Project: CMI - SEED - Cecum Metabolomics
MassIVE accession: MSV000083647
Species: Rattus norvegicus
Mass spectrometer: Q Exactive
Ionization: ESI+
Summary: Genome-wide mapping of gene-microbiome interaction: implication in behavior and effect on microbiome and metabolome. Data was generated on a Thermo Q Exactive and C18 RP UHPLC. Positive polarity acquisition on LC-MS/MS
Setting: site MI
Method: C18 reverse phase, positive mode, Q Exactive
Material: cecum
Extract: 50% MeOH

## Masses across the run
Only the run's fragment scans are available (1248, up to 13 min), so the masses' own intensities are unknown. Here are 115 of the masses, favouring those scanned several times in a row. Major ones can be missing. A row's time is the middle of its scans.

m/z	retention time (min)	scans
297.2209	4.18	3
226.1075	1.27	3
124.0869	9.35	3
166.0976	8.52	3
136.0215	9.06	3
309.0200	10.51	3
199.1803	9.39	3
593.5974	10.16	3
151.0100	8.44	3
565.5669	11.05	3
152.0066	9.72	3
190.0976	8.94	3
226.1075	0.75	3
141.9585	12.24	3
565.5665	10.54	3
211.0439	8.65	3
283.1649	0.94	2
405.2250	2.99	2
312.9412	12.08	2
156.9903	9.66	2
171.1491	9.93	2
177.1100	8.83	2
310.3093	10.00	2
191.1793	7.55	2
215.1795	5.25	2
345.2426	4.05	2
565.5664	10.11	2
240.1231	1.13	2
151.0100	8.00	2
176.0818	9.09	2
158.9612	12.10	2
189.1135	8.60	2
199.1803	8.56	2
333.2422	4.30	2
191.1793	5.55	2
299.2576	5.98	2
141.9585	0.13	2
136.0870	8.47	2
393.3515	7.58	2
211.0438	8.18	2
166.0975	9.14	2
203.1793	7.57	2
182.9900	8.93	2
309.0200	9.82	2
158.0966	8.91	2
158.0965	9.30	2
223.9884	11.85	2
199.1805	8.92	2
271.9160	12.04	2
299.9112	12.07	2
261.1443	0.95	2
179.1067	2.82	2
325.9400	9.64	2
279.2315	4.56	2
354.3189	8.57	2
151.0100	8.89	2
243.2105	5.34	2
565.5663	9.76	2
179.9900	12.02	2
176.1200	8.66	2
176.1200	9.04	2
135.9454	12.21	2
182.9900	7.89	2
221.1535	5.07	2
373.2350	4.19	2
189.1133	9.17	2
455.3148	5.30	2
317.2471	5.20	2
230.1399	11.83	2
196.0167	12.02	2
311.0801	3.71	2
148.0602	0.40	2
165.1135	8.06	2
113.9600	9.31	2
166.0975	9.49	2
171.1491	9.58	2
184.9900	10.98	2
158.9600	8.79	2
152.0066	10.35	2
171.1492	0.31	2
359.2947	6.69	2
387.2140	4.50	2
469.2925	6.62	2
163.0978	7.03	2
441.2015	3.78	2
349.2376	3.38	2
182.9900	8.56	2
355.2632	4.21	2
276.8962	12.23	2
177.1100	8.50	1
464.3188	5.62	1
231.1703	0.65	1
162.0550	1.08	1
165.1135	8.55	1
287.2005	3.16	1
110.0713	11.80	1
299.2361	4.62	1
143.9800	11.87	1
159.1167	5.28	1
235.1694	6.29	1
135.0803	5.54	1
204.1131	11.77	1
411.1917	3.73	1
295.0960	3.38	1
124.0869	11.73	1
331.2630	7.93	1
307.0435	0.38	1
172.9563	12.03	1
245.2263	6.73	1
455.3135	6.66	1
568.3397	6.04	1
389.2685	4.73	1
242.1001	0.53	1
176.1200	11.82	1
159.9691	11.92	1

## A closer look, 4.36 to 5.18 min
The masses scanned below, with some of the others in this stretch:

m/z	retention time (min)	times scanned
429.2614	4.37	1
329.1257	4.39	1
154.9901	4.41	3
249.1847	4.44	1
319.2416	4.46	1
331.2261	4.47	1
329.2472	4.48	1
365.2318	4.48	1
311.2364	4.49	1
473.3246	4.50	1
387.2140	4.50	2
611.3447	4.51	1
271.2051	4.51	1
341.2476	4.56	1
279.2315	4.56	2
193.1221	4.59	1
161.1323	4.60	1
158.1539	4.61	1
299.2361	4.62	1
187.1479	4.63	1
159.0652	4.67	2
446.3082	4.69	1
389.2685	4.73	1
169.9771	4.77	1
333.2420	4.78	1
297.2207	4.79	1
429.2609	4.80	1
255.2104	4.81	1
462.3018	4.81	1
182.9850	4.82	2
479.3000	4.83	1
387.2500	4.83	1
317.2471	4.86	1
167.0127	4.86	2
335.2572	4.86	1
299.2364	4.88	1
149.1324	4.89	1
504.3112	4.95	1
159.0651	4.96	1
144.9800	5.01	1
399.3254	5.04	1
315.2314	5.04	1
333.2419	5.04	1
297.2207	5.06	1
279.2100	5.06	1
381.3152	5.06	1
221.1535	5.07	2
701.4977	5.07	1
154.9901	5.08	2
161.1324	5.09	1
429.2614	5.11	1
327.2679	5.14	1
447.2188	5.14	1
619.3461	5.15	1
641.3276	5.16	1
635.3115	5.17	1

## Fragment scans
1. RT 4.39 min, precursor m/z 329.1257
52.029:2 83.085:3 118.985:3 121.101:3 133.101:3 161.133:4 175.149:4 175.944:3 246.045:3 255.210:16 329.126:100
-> Fragments with one fitting formula: 161.133 C12H17+, 133.101 C10H13+, 121.101 C9H13+, 83.085 C6H11+.

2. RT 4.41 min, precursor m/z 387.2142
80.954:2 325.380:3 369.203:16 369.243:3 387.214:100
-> Composition C21H32NaO5+; not identified further.
Annotated peaks:
- 387.214 C21H32NaO5+ precursor
- 369.203 C21H30NaO4+ loss of H2O

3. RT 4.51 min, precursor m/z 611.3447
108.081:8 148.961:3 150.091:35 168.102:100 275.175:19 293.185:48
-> Best ion formula, uncertain: C33H47N4O7+. Class: Tetrapyrroles and derivatives. A better scan would help confirm this.
Annotated peaks:
- 293.185 C16H25N2O3+
- 275.175 C16H23N2O2+
- 168.102 C9H14NO2+
- 150.091 C9H12NO+
- 108.081 C7H10N+

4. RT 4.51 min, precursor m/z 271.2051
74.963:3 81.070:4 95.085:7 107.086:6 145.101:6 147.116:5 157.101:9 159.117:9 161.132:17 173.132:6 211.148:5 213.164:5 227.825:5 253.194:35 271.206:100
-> Composition C19H27O+; not identified further. A better scan would help confirm this.
Annotated peaks:
- 271.206 C19H27O+ precursor
- 253.194 C19H25+ loss of H2O
- 213.164 C16H21+ loss of C3H6O
- 211.148 C16H19+ loss of C3H8O
- 173.132 C13H17+ loss of C6H10O
- 161.132 C12H17+
- 159.117 C12H15+
- 157.101 C12H13+
- 147.116 C11H15+
- 145.101 C11H13+
- 107.086 C8H11+
- 95.085 C7H11+
- 81.070 C6H9+
Chance of each structure for C19H26O [M+H]+:
- Androsta-3,5-dien-17-one, CC12CCC3C(CC=C4C=CCCC43C)C1CCC2=O (0.08)
- CC12CCC=C1C1C=CC3CC(=O)CCC3(C)C1CC2 (0.07)
- CC12CCC3C(=CC=C4CCCCC43C)C1CCC2=O (0.06)
- other (0.79)

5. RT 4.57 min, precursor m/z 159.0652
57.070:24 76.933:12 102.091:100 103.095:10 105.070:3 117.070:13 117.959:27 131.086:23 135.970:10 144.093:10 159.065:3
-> Likely inorganic or metal-containing ion. A better scan would help confirm this.

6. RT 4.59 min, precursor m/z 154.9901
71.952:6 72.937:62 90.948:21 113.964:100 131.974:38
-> Likely inorganic or metal-containing ion.

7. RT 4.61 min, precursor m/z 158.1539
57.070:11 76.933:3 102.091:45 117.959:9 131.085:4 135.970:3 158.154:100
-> Likely formula C9H19NO ([M+H]+, ion C9H20NO+). A better scan would help confirm this.
Annotated peaks:
- 158.154 C9H20NO+ precursor
- 102.091 C5H12NO+ loss of C4H8
- 57.070 C4H9+

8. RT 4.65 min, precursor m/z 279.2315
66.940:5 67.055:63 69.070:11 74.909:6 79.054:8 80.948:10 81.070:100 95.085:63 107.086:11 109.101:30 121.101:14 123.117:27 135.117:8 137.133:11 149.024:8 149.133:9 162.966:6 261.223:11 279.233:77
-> Composition C18H31O2+; not identified further. Class: Fatty Acyls.
Annotated peaks:
- 279.233 C18H31O2+ precursor
- 149.133 C11H17+
- 137.133 C10H17+
- 135.117 C10H15+
- 123.117 C9H15+
- 121.101 C9H13+
- 109.101 C8H13+
- 107.086 C8H11+
- 95.085 C7H11+
- 81.070 C6H9+
- 79.054 C6H7+
- 69.070 C5H9+
- 67.055 C5H7+

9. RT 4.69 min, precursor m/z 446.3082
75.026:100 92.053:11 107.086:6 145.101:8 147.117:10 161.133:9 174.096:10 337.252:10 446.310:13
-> Best ion formula, uncertain: C27H44NO2S+.
Annotated peaks:
- 446.310 C27H44NO2S+ precursor
- 337.252 C24H33O+
- 161.133 C12H17+
- 147.117 C11H15+
- 145.101 C11H13+
- 107.086 C8H11+
- 92.053 C3H10NS+
- 75.026 C3H7S+
Chance of each structure for C27H45NO3S [M+H-H2O]+:
- CSCCNC(=O)CCC(C)C1CCC2C3C(=O)CC4CC(O)CCC4(C)C3CCC12C (in silico) (0.14)
- other (0.86)

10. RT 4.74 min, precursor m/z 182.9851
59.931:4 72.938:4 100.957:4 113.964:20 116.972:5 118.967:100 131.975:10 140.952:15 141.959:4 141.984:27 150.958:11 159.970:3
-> Likely inorganic or metal-containing ion.

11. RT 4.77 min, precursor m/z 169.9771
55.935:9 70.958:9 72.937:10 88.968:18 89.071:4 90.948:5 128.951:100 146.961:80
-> Likely inorganic or metal-containing ion.

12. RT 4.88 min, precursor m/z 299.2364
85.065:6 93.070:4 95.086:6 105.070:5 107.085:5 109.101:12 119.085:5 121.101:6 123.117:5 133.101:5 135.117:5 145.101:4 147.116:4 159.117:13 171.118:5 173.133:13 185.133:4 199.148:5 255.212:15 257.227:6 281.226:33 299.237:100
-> Composition C21H31O+; not identified further. Class: Steroids and steroid derivatives.
Annotated peaks:
- 299.237 C21H31O+ precursor
- 281.226 C21H29+ loss of H2O
- 257.227 C19H29+ loss of C2H2O
- 199.148 C15H19+
- 185.133 C14H17+
- 173.133 C13H17+
- 171.118 C13H15+
- 159.117 C12H15+
- 147.116 C11H15+
- 145.101 C11H13+
- 135.117 C10H15+
- 133.101 C10H13+
- 123.117 C9H15+
- 121.101 C9H13+
- 119.085 C9H11+
- 109.101 C8H13+
- 107.085 C8H11+
- 105.070 C8H9+
- 95.086 C7H11+
- 93.070 C7H9+
- 85.065 C5H9O+
Chance of each structure for C21H32O2 [M+H-H2O]+:
- 5beta-pregnan-3,20-dione, CC(=O)C1CCC2C3CCC4CC(=O)CCC4(C)C3CCC12C (0.22)
- CC(=O)C1CCC2C3CC=C4CCCCC4(C)C3C(O)CC12C (0.07)
- CC(=O)C1CCC2C3CCC4CC=CCC4(C)C3CC(O)C12C (in silico) (0.03)
- other (0.68)

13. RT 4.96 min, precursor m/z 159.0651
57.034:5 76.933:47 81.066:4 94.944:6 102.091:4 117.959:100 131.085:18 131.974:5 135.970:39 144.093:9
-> Likely inorganic or metal-containing ion.

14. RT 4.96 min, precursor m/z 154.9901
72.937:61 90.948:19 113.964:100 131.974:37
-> Likely inorganic or metal-containing ion.

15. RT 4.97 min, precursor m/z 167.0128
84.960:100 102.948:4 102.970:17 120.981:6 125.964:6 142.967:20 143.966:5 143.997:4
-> Likely inorganic or metal-containing ion.

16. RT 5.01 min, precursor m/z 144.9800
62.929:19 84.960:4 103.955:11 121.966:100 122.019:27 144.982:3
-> Likely inorganic or metal-containing ion.

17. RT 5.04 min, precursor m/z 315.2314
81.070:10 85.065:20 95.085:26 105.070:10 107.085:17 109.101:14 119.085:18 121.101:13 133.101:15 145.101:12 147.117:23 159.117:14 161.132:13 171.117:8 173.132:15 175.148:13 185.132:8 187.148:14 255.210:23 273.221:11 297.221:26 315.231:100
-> Composition C21H31O2+; not identified further.
Annotated peaks:
- 315.231 C21H31O2+ precursor
- 297.221 C21H29O+ loss of H2O
- 273.221 C19H29O+ loss of C2H2O
- 255.210 C19H27+ loss of C2H4O2
- 187.148 C14H19+
- 185.132 C14H17+
- 175.148 C13H19+
- 173.132 C13H17+
- 171.117 C13H15+
- 161.132 C12H17+
- 159.117 C12H15+
- 147.117 C11H15+
- 145.101 C11H13+
- 133.101 C10H13+
- 121.101 C9H13+
- 119.085 C9H11+
- 109.101 C8H13+
- 107.085 C8H11+
- 105.070 C8H9+
- 95.085 C7H11+
- 85.065 C5H9O+
- 81.070 C6H9+

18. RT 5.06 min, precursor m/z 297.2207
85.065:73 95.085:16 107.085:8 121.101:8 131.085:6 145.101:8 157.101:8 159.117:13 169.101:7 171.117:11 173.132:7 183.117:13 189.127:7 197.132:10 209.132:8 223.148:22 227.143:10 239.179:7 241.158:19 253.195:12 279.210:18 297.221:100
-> Composition C21H29O+; not identified further. Class: Steroids and steroid derivatives.
Annotated peaks:
- 297.221 C21H29O+ precursor
- 279.210 C21H27+ loss of H2O
- 253.195 C19H25+ loss of C2H4O
- 241.158 C17H21O+ loss of C4H8
- 239.179 C18H23+ loss of C3H6O
- 227.143 C16H19O+ loss of C5H10
- 223.148 C17H19+ loss of C4H10O
- 209.132 C16H17+ loss of C5H12O
- 197.132 C15H17+
- 189.127 C13H17O+
- 183.117 C14H15+
- 173.132 C13H17+
- 171.117 C13H15+
- 169.101 C13H13+
- 159.117 C12H15+
- 157.101 C12H13+
- 145.101 C11H13+
- 131.085 C10H11+
- 121.101 C9H13+
- 107.085 C8H11+
- 95.085 C7H11+
- 85.065 C5H9O+

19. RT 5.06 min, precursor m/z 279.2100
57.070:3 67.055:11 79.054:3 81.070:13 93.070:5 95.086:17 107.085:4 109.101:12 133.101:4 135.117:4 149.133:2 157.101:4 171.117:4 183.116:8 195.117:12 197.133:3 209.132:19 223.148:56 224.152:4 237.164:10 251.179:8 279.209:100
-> Best ion formula, uncertain: C21H27+. This ion alone may not settle the call.
Annotated peaks:
- 279.209 C21H27+ precursor
- 251.179 C19H23+ loss of C2H4
- 237.164 C18H21+ loss of C3H6
- 223.148 C17H19+ loss of C4H8
- 209.132 C16H17+ loss of C5H10
- 197.133 C15H17+ loss of C6H10
- 195.117 C15H15+ loss of C6H12
- 183.116 C14H15+ loss of C7H12
- 171.117 C13H15+
- 157.101 C12H13+
- 149.133 C11H17+
- 135.117 C10H15+
- 133.101 C10H13+
- 109.101 C8H13+
- 107.085 C8H11+
- 95.086 C7H11+
- 93.070 C7H9+
- 81.070 C6H9+
- 79.054 C6H7+
- 67.055 C5H7+
- 57.070 C4H9+

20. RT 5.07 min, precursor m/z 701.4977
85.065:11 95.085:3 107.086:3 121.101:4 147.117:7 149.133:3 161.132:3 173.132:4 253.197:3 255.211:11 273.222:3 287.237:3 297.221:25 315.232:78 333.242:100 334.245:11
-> Best ion formula, uncertain: C42H69O8+. Class: Steroids and steroid derivatives.
Annotated peaks:
- 333.242 C21H33O3+
- 315.232 C21H31O2+
- 297.221 C21H29O+
- 255.211 C19H27+
- 147.117 C11H15+
- 85.065 C5H9O+

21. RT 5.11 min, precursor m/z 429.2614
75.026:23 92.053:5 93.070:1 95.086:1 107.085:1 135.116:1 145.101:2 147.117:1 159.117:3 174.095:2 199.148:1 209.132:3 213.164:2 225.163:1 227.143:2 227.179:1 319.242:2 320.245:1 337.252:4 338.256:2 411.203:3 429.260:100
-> Best ion formula, uncertain: C24H38NaO5+. This ion alone may not settle the call.

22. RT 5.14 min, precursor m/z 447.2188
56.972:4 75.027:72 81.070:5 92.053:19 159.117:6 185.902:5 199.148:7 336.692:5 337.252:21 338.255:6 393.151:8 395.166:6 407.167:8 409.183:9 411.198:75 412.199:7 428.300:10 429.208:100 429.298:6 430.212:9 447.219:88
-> Candidate ion formulas, none certain: C25H35O5S+, score 0.13. Precursor loses H2O to 429.208, 2 H2O to 411.198. Fragments with one fitting formula: 159.117 C12H15+.

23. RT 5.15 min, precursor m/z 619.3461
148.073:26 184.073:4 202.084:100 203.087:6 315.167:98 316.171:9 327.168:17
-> [M+Na]+ of C33H48N4O6, probably Stercobilinogen, CCC1C(=O)NC(Cc2[nH]c(Cc3[nH]c(CC4NC(=O)C(C)C4CC)c(C)c3CCC(=O)O)c(CCC(=O)O)c2C)C1C.
Annotated peaks:
- 327.168 C17H24N2NaO3+
- 202.084 C10H13NNaO2+
- 148.073 C7H11NNaO+
Chance of each structure for C33H48N4O6 [M+Na]+:
- Stercobilinogen, CCC1C(=O)NC(Cc2[nH]c(Cc3[nH]c(CC4NC(=O)C(C)C4CC)c(C)c3CCC(=O)O)c(CCC(=O)O)c2C)C1C (0.77)
- other (0.23)

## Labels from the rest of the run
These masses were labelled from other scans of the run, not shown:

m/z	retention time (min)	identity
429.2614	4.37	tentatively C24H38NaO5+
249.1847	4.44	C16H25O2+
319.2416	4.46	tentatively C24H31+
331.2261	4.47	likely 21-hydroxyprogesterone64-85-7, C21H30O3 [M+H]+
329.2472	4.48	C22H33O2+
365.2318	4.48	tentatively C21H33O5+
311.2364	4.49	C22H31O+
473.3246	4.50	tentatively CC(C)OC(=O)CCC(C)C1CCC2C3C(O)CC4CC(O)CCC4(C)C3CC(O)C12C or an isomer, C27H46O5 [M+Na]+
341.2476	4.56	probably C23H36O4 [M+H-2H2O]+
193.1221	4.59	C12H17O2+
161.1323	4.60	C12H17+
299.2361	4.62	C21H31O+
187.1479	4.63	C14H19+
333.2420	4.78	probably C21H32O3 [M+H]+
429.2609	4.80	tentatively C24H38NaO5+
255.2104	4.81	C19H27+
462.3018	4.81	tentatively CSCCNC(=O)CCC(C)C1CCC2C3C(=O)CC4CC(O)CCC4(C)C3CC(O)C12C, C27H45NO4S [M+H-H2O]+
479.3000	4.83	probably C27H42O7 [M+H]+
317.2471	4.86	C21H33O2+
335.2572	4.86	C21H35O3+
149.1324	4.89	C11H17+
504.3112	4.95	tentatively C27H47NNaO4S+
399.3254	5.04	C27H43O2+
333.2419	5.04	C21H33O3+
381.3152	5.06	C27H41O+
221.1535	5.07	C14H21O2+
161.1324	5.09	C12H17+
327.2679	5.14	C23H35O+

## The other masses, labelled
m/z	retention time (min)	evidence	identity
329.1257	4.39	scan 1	no label
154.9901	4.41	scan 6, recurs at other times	probably an inorganic or metal-containing ion (perhaps background, or a peak's tail)
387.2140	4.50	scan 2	C21H32NaO5+
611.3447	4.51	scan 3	tentatively C33H47N4O7+
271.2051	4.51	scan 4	probably C19H27O+
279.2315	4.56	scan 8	C18H31O2+
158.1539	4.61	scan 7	probably C9H19NO [M+H]+
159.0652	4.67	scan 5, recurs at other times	probably an inorganic or metal-containing ion (perhaps background, or a peak's tail)
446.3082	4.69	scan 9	tentatively C27H44NO2S+
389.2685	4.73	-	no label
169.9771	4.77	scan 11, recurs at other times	probably an inorganic or metal-containing ion (perhaps background, or a peak's tail)
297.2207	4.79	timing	probably [M+H-2H2O]+ of the molecule that gives 333.2420 (C21H32O3)
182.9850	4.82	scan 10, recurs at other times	probably an inorganic or metal-containing ion (perhaps background, or a peak's tail)
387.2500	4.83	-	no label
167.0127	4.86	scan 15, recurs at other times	probably an inorganic or metal-containing ion (perhaps background, or a peak's tail)
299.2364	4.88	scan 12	C21H31O+
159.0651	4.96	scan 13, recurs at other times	probably an inorganic or metal-containing ion (perhaps background, or a peak's tail)
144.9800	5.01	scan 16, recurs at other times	probably an inorganic or metal-containing ion (perhaps background, or a peak's tail)
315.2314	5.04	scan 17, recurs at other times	C21H31O2+ (perhaps background, or a peak's tail)
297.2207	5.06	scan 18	C21H29O+
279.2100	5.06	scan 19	tentatively C21H27+
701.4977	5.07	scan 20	tentatively C42H69O8+
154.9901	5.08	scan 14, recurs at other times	probably an inorganic or metal-containing ion (perhaps background, or a peak's tail)
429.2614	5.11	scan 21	tentatively C24H38NaO5+
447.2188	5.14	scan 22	no label
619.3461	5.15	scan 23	likely Stercobilinogen, C33H48N4O6 [M+Na]+
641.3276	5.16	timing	probably [M+2Na-H]+ of the molecule that gives 619.3461 (likely Stercobilinogen)
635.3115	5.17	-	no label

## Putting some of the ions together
- At 4.78 min, 2 masses probably come from one molecule, C21H32O3: 333.2420 [M+H]+ and 297.2207 [M+H-2H2O]+.
- At 5.15 min, 2 masses probably come from one molecule, likely Stercobilinogen (C33H48N4O6): 619.3461 [M+Na]+ and 641.3276 [M+2Na-H]+.